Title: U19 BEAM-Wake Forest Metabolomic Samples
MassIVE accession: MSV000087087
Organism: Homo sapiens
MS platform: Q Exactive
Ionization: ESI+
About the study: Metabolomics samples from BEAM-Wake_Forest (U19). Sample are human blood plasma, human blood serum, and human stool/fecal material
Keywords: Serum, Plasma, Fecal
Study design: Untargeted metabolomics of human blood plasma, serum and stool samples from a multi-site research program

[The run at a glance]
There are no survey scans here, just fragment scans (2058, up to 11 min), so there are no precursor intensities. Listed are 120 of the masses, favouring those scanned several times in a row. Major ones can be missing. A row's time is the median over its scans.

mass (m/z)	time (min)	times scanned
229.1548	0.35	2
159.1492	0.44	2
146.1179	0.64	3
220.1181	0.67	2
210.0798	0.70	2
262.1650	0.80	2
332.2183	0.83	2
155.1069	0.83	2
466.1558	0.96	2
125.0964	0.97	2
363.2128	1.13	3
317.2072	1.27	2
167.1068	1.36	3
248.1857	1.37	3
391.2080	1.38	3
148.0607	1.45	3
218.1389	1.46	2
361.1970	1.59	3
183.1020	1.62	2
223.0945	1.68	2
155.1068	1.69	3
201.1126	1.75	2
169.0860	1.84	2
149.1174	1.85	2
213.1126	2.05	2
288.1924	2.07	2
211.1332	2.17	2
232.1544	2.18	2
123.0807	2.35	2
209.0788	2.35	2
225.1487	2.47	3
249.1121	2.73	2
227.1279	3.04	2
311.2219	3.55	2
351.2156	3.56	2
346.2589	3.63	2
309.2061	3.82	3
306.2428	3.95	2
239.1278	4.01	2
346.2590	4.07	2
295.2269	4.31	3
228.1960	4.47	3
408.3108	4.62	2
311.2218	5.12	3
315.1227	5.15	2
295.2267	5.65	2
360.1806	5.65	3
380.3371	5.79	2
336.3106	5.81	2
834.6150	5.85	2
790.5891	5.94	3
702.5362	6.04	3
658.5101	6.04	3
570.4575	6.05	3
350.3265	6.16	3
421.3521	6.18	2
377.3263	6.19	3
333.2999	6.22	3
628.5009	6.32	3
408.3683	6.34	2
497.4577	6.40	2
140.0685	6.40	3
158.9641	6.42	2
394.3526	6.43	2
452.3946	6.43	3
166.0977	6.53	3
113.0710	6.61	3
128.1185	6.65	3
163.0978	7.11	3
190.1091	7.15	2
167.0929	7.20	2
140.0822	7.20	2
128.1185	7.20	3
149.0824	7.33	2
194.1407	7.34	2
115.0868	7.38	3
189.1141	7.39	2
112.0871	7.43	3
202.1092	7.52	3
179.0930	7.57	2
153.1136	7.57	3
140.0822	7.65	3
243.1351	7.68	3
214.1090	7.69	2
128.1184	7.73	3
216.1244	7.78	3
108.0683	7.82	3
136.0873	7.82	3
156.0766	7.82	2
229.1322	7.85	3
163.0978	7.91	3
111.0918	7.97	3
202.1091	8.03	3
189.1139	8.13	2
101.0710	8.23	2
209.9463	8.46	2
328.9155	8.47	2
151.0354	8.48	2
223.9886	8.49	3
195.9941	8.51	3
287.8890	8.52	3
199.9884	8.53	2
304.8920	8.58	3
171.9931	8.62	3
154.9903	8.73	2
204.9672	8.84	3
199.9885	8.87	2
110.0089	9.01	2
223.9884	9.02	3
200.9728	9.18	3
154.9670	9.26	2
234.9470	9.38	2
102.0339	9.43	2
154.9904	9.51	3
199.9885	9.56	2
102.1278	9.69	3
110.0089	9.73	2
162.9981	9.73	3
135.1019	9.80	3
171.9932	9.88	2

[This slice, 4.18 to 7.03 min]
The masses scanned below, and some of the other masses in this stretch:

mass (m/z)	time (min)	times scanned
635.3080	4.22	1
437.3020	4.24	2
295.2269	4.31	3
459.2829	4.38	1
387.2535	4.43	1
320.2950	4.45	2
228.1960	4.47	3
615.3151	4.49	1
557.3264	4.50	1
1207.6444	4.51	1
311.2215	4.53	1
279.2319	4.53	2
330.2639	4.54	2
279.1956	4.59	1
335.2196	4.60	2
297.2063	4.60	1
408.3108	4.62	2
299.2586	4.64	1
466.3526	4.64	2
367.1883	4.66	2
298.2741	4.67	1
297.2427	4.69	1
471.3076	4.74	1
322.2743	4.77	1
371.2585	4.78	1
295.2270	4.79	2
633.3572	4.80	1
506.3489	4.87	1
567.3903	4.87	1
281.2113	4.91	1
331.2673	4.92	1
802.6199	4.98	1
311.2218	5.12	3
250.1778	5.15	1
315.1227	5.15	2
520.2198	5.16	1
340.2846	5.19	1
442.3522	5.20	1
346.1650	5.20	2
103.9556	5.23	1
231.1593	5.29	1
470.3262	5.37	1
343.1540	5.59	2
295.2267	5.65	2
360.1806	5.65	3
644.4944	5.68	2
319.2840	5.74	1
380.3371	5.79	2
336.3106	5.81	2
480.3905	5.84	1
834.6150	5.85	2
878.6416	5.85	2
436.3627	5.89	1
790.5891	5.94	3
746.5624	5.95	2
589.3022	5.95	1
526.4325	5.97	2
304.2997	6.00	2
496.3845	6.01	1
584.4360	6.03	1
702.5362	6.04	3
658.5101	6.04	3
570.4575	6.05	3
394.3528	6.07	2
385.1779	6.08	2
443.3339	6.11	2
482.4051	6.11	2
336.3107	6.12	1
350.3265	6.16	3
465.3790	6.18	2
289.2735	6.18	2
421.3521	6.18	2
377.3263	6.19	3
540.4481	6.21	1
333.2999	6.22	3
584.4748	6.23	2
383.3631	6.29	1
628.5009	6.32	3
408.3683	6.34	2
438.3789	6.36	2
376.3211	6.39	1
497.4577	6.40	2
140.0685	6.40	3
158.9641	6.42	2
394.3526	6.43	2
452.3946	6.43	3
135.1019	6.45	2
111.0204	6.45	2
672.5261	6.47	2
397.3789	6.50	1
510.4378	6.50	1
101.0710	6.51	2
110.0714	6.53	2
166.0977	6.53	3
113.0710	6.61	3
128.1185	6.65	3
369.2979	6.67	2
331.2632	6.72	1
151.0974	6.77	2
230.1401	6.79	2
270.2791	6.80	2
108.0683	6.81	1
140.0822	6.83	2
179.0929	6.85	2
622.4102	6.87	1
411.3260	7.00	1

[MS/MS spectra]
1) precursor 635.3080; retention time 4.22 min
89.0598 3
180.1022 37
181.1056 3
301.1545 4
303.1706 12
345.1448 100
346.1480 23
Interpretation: Ion C34H43N4O8+, likely [M+H]+ of C34H42N4O8; structure open. Estimated probability 0.85.
Peak formulas, by exact mass: 180.1022: C10H14NO2+ | 301.1545: C17H21N2O3+ | 303.1706: C17H23N2O3+ | 345.1448: C18H21N2O5+

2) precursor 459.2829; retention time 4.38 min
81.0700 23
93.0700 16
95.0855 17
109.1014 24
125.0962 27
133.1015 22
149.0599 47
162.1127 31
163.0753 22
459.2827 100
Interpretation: Best ion formula, uncertain: C24H40N2NaO5+. Another ion of the same compound would help confirm this. Estimated probability 0.76.
Peak formulas, by exact mass: 81.0700: C6H9+ | 93.0700: C7H9+ | 95.0855: C7H11+ | 109.1014: C8H13+ | 125.0962: C8H13O+ | 133.1015: C10H13+ | 149.0599: C9H9O2+ | 162.1127: C7H16NO3+ | 163.0753: C10H11O2+ | 459.2827: C24H40N2NaO5+ (precursor)

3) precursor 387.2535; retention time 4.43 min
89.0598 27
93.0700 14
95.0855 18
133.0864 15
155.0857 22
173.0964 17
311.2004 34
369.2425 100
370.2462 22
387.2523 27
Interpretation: Ion formula C24H35O4+; adduct and structure open. Estimated probability 1.00.
Peak formulas, by exact mass: 93.0700: C7H9+ | 95.0855: C7H11+ | 155.0857: C12H11+ | 173.0964: C12H13O+ | 311.2004: C21H27O2+ | 369.2425: C24H33O3+ | 387.2523: C24H35O4+ (precursor)
Structure candidates, most likely first: 12alpha-hydroxy-3-oxochola-4,6-dien-24-oate, CC(CCC(=O)O)C1CCC2C3C=CC4=CC(=O)CCC4(C)C3CC(O)C12C as [M+H]+, p=30% | 7alpha,12alpha-dihydroxy-3-oxochol-4-en-24-oate, CC(CCC(=O)O)C1CCC2C3C(O)CC4=CC(=O)CCC4(C)C3CC(O)C12C as [M+H-H2O]+, p=5% | other, p=65%

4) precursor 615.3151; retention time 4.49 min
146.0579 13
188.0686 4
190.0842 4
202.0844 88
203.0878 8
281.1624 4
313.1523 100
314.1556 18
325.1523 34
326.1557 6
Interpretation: [M+Na]+ of C33H44N4O6, probably Urobilinogen, CCC1=C(C)C(Cc2[nH]c(Cc3[nH]c(CC4NC(=O)C(C)=C4CC)c(C)c3CCC(=O)O)c(CCC(=O)O)c2C)NC1=O. Estimated probability 0.73.
Peak formulas, by exact mass: 146.0579: C7H9NNaO+ | 190.0842: C9H13NNaO2+ | 202.0844: C10H13NNaO2+ | 281.1624: C16H22N2NaO+ | 313.1523: C16H22N2NaO3+
Structure candidates for C33H44N4O6 [M+Na]+, most likely first: Urobilinogen, CCC1=C(C)C(Cc2[nH]c(Cc3[nH]c(CC4NC(=O)C(C)=C4CC)c(C)c3CCC(=O)O)c(CCC(=O)O)c2C)NC1=O, p=73% | CCC1=C(C)C(Cc2[nH]c(Cc3[nH]c(CC4NC(=O)C(CC)=C4C)c(C)c3CCC(=O)O)c(CCC(=O)O)c2C)NC1=O, p=8% | other, p=19%

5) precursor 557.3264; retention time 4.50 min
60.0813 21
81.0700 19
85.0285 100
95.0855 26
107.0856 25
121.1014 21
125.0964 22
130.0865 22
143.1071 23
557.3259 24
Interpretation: Low-mass fragments fit 143.1071 C8H15O2+, 130.0865 C6H12NO2+, 125.0964 C8H13O+, 121.1014 C9H13+, 107.0856 C8H11+, 95.0855 C7H11+, 85.0285 C4H5O2+, 81.0700 C6H9+, 60.0813 C3H10N+. Often a marker: 85.0285 (the acylcarnitine marker); isomers are possible.

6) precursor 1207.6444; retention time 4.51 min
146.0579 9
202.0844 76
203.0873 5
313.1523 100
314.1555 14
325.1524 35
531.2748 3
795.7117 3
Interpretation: Comes out with scan 4, and together they fit one molecule, C33H44N4O6, as [M+Na]+ there and [2M+Na]+ here. That would make the ion C66H88N8NaO12+.
Peak formulas, by exact mass: 146.0579: C7H9NNaO+

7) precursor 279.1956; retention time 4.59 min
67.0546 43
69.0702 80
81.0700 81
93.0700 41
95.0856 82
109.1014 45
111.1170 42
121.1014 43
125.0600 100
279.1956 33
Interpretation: Ion formula C17H27O3+; adduct and structure open. Estimated probability 0.99.
Peak formulas, by exact mass: 67.0546: C5H7+ | 69.0702: C5H9+ | 81.0700: C6H9+ | 93.0700: C7H9+ | 95.0856: C7H11+ | 109.1014: C8H13+ | 111.1170: C8H15+ | 121.1014: C9H13+ | 125.0600: C7H9O2+ | 279.1956: C17H27O3+ (precursor)

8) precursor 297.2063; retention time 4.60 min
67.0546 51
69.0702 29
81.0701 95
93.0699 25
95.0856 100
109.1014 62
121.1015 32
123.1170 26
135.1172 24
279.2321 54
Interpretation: Ion formula C17H29O4+; adduct and structure open. Estimated probability 0.96.
Peak formulas, by exact mass: 67.0546: C5H7+ | 69.0702: C5H9+ | 81.0701: C6H9+ | 93.0699: C7H9+ | 95.0856: C7H11+ | 109.1014: C8H13+ | 121.1015: C9H13+ | 123.1170: C9H15+ | 135.1172: C10H15+

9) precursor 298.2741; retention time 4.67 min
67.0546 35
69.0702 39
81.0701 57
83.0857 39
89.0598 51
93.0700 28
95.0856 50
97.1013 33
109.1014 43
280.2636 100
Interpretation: Ion formula C18H36NO2+; adduct and structure open. Estimated probability 0.99.
Peak formulas, by exact mass: 67.0546: C5H7+ | 69.0702: C5H9+ | 81.0701: C6H9+ | 83.0857: C6H11+ | 93.0700: C7H9+ | 95.0856: C7H11+ | 97.1013: C7H13+ | 109.1014: C8H13+ | 280.2636: C18H34NO+
Structure candidates for C18H35NO2 [M+H]+, most likely first: 18-aminooctadec-9-enoic acid, NCCCCCCCCC=CCCCCCCCC(=O)O, p=7% | 12-aminooctadec-9-enoic acid, CCCCCCC(N)CC=CCCCCCCCC(=O)O, p=4% | other, p=89%

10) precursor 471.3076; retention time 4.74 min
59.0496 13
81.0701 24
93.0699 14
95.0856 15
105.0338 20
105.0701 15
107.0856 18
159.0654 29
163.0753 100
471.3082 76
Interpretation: Ion C27H44NaO5+, likely [M+Na]+ of C27H44O5; structure open. Another ion of the same compound would help confirm this. Estimated probability 0.90.
Peak formulas, by exact mass: 59.0496: C3H7O+ | 81.0701: C6H9+ | 93.0699: C7H9+ | 95.0856: C7H11+ | 105.0338: C7H5O+ | 105.0701: C8H9+ | 107.0856: C8H11+ | 159.0654: C7H11O4+ | 163.0753: C10H11O2+ | 471.3082: C27H44NaO5+ (precursor)

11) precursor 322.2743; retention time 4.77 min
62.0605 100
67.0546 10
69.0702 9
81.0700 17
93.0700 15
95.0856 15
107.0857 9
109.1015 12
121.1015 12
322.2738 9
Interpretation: Fragments are those of a N-acylethanolamine. Mass fits NAE 18:3, C20H35NO2, as [M+H]+.
Peak formulas, by exact mass: 62.0605: C2H8NO+ | 67.0546: C5H7+ | 69.0702: C5H9+ | 81.0700: C6H9+ | 93.0700: C7H9+ | 95.0856: C7H11+ | 107.0857: C8H11+ | 109.1015: C8H13+ | 121.1015: C9H13+ | 322.2738: C20H36NO2+ (precursor)

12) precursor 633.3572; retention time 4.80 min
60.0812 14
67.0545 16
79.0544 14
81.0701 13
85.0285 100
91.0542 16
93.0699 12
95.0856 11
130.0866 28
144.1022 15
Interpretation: Candidate ion formulas, none certain: C34H53N2O7S+ 0.40. Low-mass fragments fit 144.1022 C7H14NO2+, 130.0866 C6H12NO2+, 95.0856 C7H11+, 93.0699 C7H9+, 91.0542 C7H7+, 85.0285 C4H5O2+, 81.0701 C6H9+, 79.0544 C6H7+, 67.0545 C5H7+, 60.0812 C3H10N+. Often a marker: 91.0542 (benzyl or tropylium), 85.0285 (the acylcarnitine marker); isomers are possible.

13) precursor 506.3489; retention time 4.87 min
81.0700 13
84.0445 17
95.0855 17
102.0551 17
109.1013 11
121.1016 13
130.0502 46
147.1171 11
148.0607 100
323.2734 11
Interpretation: [M+H]+ of C29H47NO6; a weak lead is glutamylolithocholic acid, CC(CCC(=O)NC(CCC(=O)O)C(=O)O)C1CCC2C3CCC4CC(O)CCC4(C)C3CCC12C or something close to it. Estimated probability 0.51.
Peak formulas, by exact mass: 81.0700: C6H9+ | 84.0445: C4H6NO+ | 95.0855: C7H11+ | 102.0551: C4H8NO2+ | 109.1013: C8H13+ | 121.1016: C9H13+ | 130.0502: C5H8NO3+ | 147.1171: C11H15+ | 148.0607: C5H10NO4+ | 323.2734: C24H35+
Structure candidates for C29H47NO6 [M+H]+, most likely first: glutamylolithocholic acid, CC(CCC(=O)NC(CCC(=O)O)C(=O)O)C1CCC2C3CCC4CC(O)CCC4(C)C3CCC12C, p=32% | other, p=68%

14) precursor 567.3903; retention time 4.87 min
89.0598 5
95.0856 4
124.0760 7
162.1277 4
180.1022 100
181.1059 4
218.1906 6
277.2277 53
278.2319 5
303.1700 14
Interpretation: Candidate ion formulas, none certain: C33H51N4O4+ 0.16. Low-mass fragments fit 124.0760 C7H10NO+.

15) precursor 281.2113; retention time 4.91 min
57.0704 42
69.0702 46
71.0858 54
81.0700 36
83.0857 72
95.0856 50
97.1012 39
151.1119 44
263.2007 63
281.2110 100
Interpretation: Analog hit: FA 18:3;O2 | [M+H-H2O]+ | delta -12.0000 | -C. (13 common, 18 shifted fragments) That gives C17H29O3+. The formula is firmer than the structure.
Peak formulas, by exact mass: 57.0704: C4H9+ | 69.0702: C5H9+ | 71.0858: C5H11+ | 81.0700: C6H9+ | 83.0857: C6H11+ | 95.0856: C7H11+ | 97.1012: C7H13+ | 151.1119: C10H15O+ | 263.2007: C17H27O2+ | 281.2110: C17H29O3+ (precursor)

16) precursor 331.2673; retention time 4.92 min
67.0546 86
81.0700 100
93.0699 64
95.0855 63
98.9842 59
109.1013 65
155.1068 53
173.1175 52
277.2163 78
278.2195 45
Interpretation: Best ion formula, uncertain: C18H36NO4+. What was isolated is the M+1 isotope of that ion. Estimated probability 0.83.

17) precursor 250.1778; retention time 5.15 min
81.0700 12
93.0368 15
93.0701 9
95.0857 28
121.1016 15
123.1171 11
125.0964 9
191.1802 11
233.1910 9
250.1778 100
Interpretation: Ion formula C13H25NNaO2+; adduct and structure open. Another ion of the same compound would help confirm this. Estimated probability 0.98.
Peak formulas, by exact mass: 81.0700: C6H9+ | 93.0701: C7H9+ | 95.0857: C7H11+ | 121.1016: C9H13+ | 123.1171: C9H15+ | 125.0964: C8H13O+ | 250.1778: C13H25NNaO2+ (precursor)

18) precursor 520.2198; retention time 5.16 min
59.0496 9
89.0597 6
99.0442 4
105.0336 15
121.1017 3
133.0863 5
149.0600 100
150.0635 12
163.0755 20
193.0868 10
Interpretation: Ion C26H34NO10+, likely [M+NH4]+ of C26H30O10; structure open. Estimated probability 0.94. Likely class: Benzene and substituted derivatives.
Peak formulas, by exact mass: 59.0496: C3H7O+ | 89.0597: C4H9O2+ | 99.0442: C5H7O2+ | 105.0336: C7H5O+ | 133.0863: C6H13O3+ | 149.0600: C9H9O2+ | 163.0755: C10H11O2+ | 193.0868: C11H13O3+
Structure candidates for C26H30O10 [M+NH4]+, most likely first: O=C(CCC(=O)OCCOCCOC(=O)c1ccccc1)OCCOCCOC(=O)c1ccccc1 (in silico), p=23% | other, p=77%

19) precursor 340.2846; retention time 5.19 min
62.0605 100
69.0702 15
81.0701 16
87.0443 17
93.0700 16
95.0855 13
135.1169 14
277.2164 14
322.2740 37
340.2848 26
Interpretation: Ion formula C20H38NO3+; adduct and structure open. Estimated probability 1.00. Likely class: Organonitrogen compounds.
Peak formulas, by exact mass: 62.0605: C2H8NO+ | 69.0702: C5H9+ | 81.0701: C6H9+ | 87.0443: C4H7O2+ | 93.0700: C7H9+ | 95.0855: C7H11+ | 135.1169: C10H15+ | 277.2164: C18H29O2+ | 322.2740: C20H36NO2+ | 340.2848: C20H38NO3+ (precursor)

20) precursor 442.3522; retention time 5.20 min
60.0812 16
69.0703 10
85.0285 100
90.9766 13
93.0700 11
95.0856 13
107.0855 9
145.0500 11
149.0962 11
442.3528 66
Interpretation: Lipid: CAR 18:1;O (C25H47NO5, [M+H]+).
Peak formulas, by exact mass: 60.0812: C3H10N+ | 69.0703: C5H9+ | 85.0285: C4H5O2+ | 93.0700: C7H9+ | 95.0856: C7H11+ | 107.0855: C8H11+ | 145.0500: C6H9O4+ | 149.0962: C10H13O+ | 442.3528: C25H48NO5+ (precursor)

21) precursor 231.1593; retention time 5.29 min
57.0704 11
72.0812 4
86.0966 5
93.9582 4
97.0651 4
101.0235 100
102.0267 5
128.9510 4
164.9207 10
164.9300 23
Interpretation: Candidate ion formulas, none certain: C12H23O4+ 0.61. Top candidate: [M+H]+ of C12H22O4. Under C12H23O4+: assigned product ions: 101.0235 C4H5O3+, 97.0651 C6H9O+, 57.0704 C4H9+.

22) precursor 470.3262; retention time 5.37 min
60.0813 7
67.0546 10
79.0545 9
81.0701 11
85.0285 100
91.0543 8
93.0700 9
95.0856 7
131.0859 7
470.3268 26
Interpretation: Ion formula C29H44NO4+; adduct and structure open. Estimated probability 0.99.
Peak formulas, by exact mass: 60.0813: C3H10N+ | 67.0546: C5H7+ | 79.0545: C6H7+ | 81.0701: C6H9+ | 85.0285: C4H5O2+ | 91.0543: C7H7+ | 93.0700: C7H9+ | 95.0856: C7H11+ | 131.0859: C10H11+ | 470.3268: C29H44NO4+ (precursor)

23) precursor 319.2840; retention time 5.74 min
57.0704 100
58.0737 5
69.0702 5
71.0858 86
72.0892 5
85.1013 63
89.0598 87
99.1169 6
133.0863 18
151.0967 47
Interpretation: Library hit: Triethylene Glycol Monododecyl Ether; C18H38O4; [M+H]+; C(CCCCCC)CCCCCOCCOCCOCCO. Branching and double-bond position are not determined by this spectrum.
Peak formulas, by exact mass: 57.0704: C4H9+ | 71.0858: C5H11+ | 85.1013: C6H13+ | 99.1169: C7H15+ | 151.0967: C6H15O4+

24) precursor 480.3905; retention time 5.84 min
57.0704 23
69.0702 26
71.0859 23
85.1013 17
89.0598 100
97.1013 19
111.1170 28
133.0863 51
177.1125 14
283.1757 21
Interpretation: Ion C25H54NO7+, likely [M+NH4]+ of C25H50O7; structure open. Estimated probability 0.96.
Peak formulas, by exact mass: 57.0704: C4H9+ | 69.0702: C5H9+ | 71.0859: C5H11+ | 85.1013: C6H13+ | 97.1013: C7H13+ | 111.1170: C8H15+ | 283.1757: C12H27O7+

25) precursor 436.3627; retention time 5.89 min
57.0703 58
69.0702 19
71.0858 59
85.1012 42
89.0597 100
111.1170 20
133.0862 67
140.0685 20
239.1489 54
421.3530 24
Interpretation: Ion C23H50NO6+, likely [M+NH4]+ of C23H46O6; structure open. Estimated probability 0.94.
Peak formulas, by exact mass: 57.0703: C4H9+ | 69.0702: C5H9+ | 71.0858: C5H11+ | 85.1012: C6H13+ | 111.1170: C8H15+ | 239.1489: C10H23O6+
Structure candidates for C23H46O6 [M+NH4]+, most likely first: CCCCCCCCCCCC1COCCOCCOCCOCCOCCO1 (in silico), p=7% | CCCCCCCCCCCC=COCCOCCOCCOCCOCCO (in silico), p=5% | other, p=88%

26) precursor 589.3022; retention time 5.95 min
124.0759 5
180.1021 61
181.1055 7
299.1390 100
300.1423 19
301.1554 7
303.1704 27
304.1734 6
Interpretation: [M+H]+ of C33H40N4O6; a weak lead is C=CC1=C(C)C(Cc2[nH]c(Cc3[nH]c(C=C4NC(=O)C(C)=C4CC)c(C)c3CCC(=O)O)c(CCC(=O)O)c2C)NC1=O or something close to it. Estimated probability 0.51. Likely class: Tetrapyrroles and derivatives.
Peak formulas, by exact mass: 124.0759: C7H10NO+ | 180.1021: C10H14NO2+ | 299.1390: C17H19N2O3+ | 301.1554: C17H21N2O3+ | 303.1704: C17H23N2O3+

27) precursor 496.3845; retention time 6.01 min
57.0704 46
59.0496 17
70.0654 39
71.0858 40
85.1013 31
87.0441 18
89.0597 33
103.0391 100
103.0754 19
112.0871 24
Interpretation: Ion formula C25H54NO8+; adduct and structure open. Estimated probability 0.99.
Peak formulas, by exact mass: 57.0704: C4H9+ | 59.0496: C3H7O+ | 71.0858: C5H11+ | 85.1013: C6H13+ | 87.0441: C4H7O2+ | 89.0597: C4H9O2+ | 103.0391: C4H7O3+ | 103.0754: C5H11O2+

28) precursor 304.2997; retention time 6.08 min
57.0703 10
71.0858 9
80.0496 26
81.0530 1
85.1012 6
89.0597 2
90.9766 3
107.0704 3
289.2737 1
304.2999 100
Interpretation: [M]+ of C21H38N: Cetylpyridinium, CCCCCCCCCCCCCCCC[n+]1ccccc1, or an isomer much like it. Estimated probability 0.93.
Peak formulas, by exact mass: 57.0703: C4H9+ | 71.0858: C5H11+ | 80.0496: C5H6N+ | 85.1012: C6H13+ | 304.2999: C21H38N+ (precursor)

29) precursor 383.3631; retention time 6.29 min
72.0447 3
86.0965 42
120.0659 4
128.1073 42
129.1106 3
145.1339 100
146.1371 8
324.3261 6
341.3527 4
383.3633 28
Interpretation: Ion C23H47N2O2+, likely [M+H]+ of C23H46N2O2; structure open. Estimated probability 0.99.
Peak formulas, by exact mass: 86.0965: C5H12N+ | 128.1073: C7H14NO+ | 145.1339: C7H17N2O+ | 324.3261: C21H42NO+ | 383.3633: C23H47N2O2+ (precursor)
Structure candidates for C23H46N2O2 [M+H]+, most likely first: CCCCCCCCCCCCCCCC(=O)NCCCCCNC(C)=O (in silico), p=19% | other, p=81%

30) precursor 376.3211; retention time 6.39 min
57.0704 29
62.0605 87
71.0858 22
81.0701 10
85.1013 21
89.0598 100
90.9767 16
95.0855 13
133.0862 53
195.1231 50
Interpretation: N-acylethanolamine; NAE 22:4; C24H41NO2; [M+H]+.
Peak formulas, by exact mass: 57.0704: C4H9+ | 62.0605: C2H8NO+ | 71.0858: C5H11+ | 81.0701: C6H9+ | 85.1013: C6H13+ | 95.0855: C7H11+

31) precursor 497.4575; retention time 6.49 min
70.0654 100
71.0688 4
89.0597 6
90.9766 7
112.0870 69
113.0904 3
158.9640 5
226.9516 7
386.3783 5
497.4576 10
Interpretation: Candidate ion formulas, none certain: C32H57N4+ 0.09. Low-mass fragments fit 112.0870 C5H10N3+, 89.0597 C4H9O2+, 70.0654 C4H8N+. Often a marker: 70.0654 (proline immonium); isomers are possible.

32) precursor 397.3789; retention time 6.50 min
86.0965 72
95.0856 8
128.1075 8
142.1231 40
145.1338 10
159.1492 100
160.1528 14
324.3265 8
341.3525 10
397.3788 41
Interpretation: Ion C24H49N2O2+, likely [M+H]+ of C24H48N2O2; structure open. Estimated probability 0.94.
Peak formulas, by exact mass: 86.0965: C5H12N+ | 95.0856: C7H11+ | 128.1075: C7H14NO+ | 142.1231: C8H16NO+ | 145.1338: C7H17N2O+ | 159.1492: C8H19N2O+ | 324.3265: C21H42NO+ | 341.3525: C21H45N2O+ | 397.3788: C24H49N2O2+ (precursor)
Structure candidates for C24H48N2O2 [M+H]+, most likely first: CCCCCCCCCCCCCCCC(=O)NCCCCCNC(=O)CC (in silico), p=13% | other, p=87%

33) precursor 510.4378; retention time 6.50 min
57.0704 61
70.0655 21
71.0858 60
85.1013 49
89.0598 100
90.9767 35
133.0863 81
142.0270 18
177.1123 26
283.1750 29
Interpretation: Ion formula C27H60NO7+; adduct and structure open. Estimated probability 0.99.
Peak formulas, by exact mass: 57.0704: C4H9+ | 71.0858: C5H11+ | 85.1013: C6H13+ | 283.1750: C12H27O7+

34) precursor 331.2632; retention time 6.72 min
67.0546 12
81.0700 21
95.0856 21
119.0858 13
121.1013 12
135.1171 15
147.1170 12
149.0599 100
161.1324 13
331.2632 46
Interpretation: Level 3: C22H34O2 | [M+H]+ | FA 22:5 or isomer.
Peak formulas, by exact mass: 81.0700: C6H9+ | 95.0856: C7H11+ | 119.0858: C9H11+ | 121.1013: C9H13+ | 135.1171: C10H15+ | 147.1170: C11H15+ | 149.0599: C9H9O2+ | 161.1324: C12H17+ | 331.2632: C22H35O2+ (precursor)

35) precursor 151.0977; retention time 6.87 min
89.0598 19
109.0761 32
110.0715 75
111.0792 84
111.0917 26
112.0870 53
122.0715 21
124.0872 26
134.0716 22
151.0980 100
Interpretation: Ion formula C7H11N4+; adduct and structure open. Estimated probability 0.99.
Peak formulas, by exact mass: 109.0761: C6H9N2+ | 110.0715: C5H8N3+ | 111.0917: C6H11N2+ | 112.0870: C5H10N3+ | 122.0715: C6H8N3+ | 124.0872: C6H10N3+ | 134.0716: C7H8N3+ | 151.0980: C7H11N4+ (precursor)

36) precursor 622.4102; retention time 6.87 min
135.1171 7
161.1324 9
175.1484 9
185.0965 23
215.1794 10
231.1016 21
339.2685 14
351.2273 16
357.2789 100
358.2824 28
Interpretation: Ion C38H56NO6+, likely [M+NH4]+ of C38H52O6; structure open. Estimated probability 0.94.
Peak formulas, by exact mass: 135.1171: C10H15+ | 161.1324: C12H17+ | 175.1484: C13H19+ | 185.0965: C13H13O+ | 215.1794: C16H23+ | 231.1016: C14H15O3+ | 339.2685: C24H35O+ | 357.2789: C24H37O2+
Structure candidates for C38H52O6 [M+NH4]+, most likely first: COc1ccc2cc(C(C)C(=O)OC3CCC4(C)C(C3)CC(O)C3C4CCC4(C)C(C(C)CCC(=O)O)CCC34)ccc2c1 (in silico), p=9% | COc1ccc2cc(C(C)C(=O)OC3CCC4(C)C(CCC5C4CC(O)C4(C)C(C(C)CCC(=O)O)CCC54)C3)ccc2c1 (in silico), p=3% | other, p=88%

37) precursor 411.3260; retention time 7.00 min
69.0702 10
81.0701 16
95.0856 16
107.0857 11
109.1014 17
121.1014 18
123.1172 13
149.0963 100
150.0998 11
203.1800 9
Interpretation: Ion formula C28H43O2+; adduct and structure open. Estimated probability 0.99.
Peak formulas, by exact mass: 69.0702: C5H9+ | 81.0701: C6H9+ | 95.0856: C7H11+ | 107.0857: C8H11+ | 109.1014: C8H13+ | 121.1014: C9H13+ | 123.1172: C9H15+ | 149.0963: C10H13O+ | 203.1800: C15H23+

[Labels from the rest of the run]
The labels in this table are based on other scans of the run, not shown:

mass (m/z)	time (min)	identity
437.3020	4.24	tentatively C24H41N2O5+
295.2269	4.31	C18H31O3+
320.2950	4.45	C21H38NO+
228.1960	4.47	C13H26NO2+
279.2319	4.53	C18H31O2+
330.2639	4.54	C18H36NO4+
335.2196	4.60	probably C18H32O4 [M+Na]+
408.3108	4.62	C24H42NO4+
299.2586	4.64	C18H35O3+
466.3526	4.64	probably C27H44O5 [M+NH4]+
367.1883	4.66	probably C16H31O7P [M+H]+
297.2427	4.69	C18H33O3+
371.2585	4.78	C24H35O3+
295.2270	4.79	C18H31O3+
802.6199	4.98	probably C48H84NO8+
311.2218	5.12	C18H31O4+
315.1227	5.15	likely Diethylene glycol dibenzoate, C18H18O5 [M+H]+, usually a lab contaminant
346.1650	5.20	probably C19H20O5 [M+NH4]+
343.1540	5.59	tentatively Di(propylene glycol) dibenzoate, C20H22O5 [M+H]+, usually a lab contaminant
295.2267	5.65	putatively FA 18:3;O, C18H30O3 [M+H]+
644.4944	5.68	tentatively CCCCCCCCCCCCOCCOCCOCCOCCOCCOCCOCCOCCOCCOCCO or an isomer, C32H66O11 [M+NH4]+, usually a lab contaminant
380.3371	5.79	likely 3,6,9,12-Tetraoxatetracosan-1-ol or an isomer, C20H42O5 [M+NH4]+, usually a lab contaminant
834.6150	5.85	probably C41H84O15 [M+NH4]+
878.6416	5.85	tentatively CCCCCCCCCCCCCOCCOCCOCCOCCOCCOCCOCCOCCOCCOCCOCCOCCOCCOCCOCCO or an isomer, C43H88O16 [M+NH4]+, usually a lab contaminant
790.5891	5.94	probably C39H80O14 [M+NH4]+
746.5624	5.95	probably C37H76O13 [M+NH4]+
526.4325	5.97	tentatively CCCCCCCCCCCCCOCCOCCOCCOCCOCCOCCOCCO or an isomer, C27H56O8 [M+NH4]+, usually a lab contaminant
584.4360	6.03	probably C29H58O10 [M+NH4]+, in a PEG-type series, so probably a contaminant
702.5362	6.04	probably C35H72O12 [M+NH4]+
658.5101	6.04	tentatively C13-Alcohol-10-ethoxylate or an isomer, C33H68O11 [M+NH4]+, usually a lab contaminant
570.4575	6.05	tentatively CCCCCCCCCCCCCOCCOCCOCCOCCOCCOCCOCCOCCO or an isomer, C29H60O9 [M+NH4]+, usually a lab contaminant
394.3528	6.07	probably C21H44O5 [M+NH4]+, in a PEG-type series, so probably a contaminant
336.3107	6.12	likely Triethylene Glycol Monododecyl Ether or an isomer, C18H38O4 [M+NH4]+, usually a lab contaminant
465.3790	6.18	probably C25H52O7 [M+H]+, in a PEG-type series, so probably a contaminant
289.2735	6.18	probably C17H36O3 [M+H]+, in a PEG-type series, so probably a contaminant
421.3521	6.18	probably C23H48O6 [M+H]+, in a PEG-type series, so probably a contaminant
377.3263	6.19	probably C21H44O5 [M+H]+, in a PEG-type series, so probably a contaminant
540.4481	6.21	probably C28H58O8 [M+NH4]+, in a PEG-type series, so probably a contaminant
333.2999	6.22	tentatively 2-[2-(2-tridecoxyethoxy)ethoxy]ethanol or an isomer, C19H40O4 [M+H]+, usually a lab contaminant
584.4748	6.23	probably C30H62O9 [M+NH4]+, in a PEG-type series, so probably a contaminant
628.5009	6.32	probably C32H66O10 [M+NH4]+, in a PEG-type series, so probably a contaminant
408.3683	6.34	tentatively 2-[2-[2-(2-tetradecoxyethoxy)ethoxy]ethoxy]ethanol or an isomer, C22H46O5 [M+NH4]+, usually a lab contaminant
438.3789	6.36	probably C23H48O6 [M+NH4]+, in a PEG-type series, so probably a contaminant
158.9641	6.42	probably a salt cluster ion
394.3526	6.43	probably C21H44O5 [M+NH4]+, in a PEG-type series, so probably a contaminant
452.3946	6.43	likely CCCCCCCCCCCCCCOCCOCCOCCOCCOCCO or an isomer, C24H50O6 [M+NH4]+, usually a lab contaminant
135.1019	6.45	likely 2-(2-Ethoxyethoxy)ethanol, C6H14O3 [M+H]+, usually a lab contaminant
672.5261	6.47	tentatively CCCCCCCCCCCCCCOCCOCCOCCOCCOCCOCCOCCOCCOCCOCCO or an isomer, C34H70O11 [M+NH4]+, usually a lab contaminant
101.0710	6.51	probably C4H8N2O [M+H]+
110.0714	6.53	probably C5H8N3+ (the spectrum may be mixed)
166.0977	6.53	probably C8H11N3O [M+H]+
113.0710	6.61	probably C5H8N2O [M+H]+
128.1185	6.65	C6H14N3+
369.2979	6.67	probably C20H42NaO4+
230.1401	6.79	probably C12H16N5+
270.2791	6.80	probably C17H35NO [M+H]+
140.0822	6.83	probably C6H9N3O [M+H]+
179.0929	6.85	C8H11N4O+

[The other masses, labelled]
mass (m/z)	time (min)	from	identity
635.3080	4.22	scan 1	probably C34H42N4O8 [M+H]+
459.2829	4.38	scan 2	tentatively C24H40N2NaO5+
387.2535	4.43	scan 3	C24H35O4+
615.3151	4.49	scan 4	likely Urobilinogen, C33H44N4O6 [M+Na]+
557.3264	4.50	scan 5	unknown
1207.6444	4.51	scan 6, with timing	probably [2M+Na]+ of the molecule that gives 615.3151 (likely Urobilinogen)
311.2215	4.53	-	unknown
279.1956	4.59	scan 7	C17H27O3+
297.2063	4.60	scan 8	C17H29O4+
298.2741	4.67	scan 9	C18H36NO2+
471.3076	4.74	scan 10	probably C27H44O5 [M+Na]+
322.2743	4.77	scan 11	NAE 18:3, C20H35NO2 [M+H]+
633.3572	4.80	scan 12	unknown
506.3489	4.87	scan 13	tentatively glutamylolithocholic acid or an isomer, C29H47NO6 [M+H]+
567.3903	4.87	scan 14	unknown
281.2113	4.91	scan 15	C17H29O3+
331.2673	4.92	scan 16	perhaps an isotope peak of C18H36NO4+
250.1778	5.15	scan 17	probably C13H25NNaO2+
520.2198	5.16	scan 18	probably C26H30O10 [M+NH4]+
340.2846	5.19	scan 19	C20H38NO3+
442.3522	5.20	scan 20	CAR 18:1;O, C25H47NO5 [M+H]+
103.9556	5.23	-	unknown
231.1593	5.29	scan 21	unknown
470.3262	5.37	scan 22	C29H44NO4+
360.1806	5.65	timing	probably [M+NH4]+ of the molecule that gives 343.1540 (tentatively Di(propylene glycol) dibenzoate), usually a lab contaminant
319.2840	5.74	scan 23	putatively Triethylene Glycol Monododecyl Ether or an isomer, C18H38O4 [M+H]+, usually a lab contaminant
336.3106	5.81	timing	probably [M+NH4]+ of the molecule that gives 319.2840 (putatively Triethylene Glycol Monododecyl Ether or an isomer), usually a lab contaminant
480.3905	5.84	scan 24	probably C25H50O7 [M+NH4]+
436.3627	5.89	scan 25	probably C23H46O6 [M+NH4]+
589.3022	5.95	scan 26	tentatively C=CC1=C(C)C(Cc2[nH]c(Cc3[nH]c(C=C4NC(=O)C(C)=C4CC)c(C)c3CCC(=O)O)c(CCC(=O)O)c2C)NC1=O or an isomer, C33H40N4O6 [M+H]+
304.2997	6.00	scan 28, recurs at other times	Cetylpyridinium or an isomer, C21H38N [M]+, usually a lab contaminant (perhaps background, or a peak's tail)
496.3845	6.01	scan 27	C25H54NO8+, in a PEG-type series, so probably a contaminant
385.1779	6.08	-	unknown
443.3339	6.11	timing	probably [M+Na]+ of the molecule that gives 421.3521 (C23H48O6), in a PEG-type series, so probably a contaminant
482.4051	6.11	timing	probably [M+NH4]+ of the molecule that gives 465.3790 (C25H52O7), in a PEG-type series, so probably a contaminant
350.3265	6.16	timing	probably [M+NH4]+ of the molecule that gives 333.2999 (tentatively 2-[2-(2-tridecoxyethoxy)ethoxy]ethanol or an isomer), usually a lab contaminant
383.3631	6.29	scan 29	probably C23H46N2O2 [M+H]+
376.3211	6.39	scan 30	NAE 22:4, C24H41NO2 [M+H]+
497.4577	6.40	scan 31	unknown
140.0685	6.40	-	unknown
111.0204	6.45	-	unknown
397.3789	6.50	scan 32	probably C24H48N2O2 [M+H]+
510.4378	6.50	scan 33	C27H60NO7+
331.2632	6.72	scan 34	tentatively FA 22:5 or an isomer, C22H34O2 [M+H]+
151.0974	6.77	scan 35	C7H11N4+
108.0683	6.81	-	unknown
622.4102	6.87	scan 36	probably C38H52O6 [M+NH4]+
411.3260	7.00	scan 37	C28H43O2+

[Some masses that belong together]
- At 4.49 min, 2 masses probably come from one molecule, likely Urobilinogen (C33H44N4O6): 615.3151 [M+Na]+ and 1207.6444 [2M+Na]+.
- At 5.59 min, 2 masses probably come from one molecule, tentatively Di(propylene glycol) dibenzoate (C20H22O5), usually a lab contaminant: 343.1540 [M+H]+ and 360.1806 [M+NH4]+.
- At 5.74 min, 2 masses probably come from one molecule, putatively Triethylene Glycol Monododecyl Ether or an isomer (C18H38O4), usually a lab contaminant: 319.2840 [M+H]+ and 336.3106 [M+NH4]+.
- At 6.18 min, 2 masses probably come from one molecule, C25H52O7, in a PEG-type series, so probably a contaminant: 465.3790 [M+H]+ and 482.4051 [M+NH4]+.
- At 6.18 min, 2 masses probably come from one molecule, C23H48O6, in a PEG-type series, so probably a contaminant: 421.3521 [M+H]+ and 443.3339 [M+Na]+.
- At 6.22 min, 2 masses probably come from one molecule, tentatively 2-[2-(2-tridecoxyethoxy)ethoxy]ethanol or an isomer (C19H40O4), usually a lab contaminant: 333.2999 [M+H]+ and 350.3265 [M+NH4]+.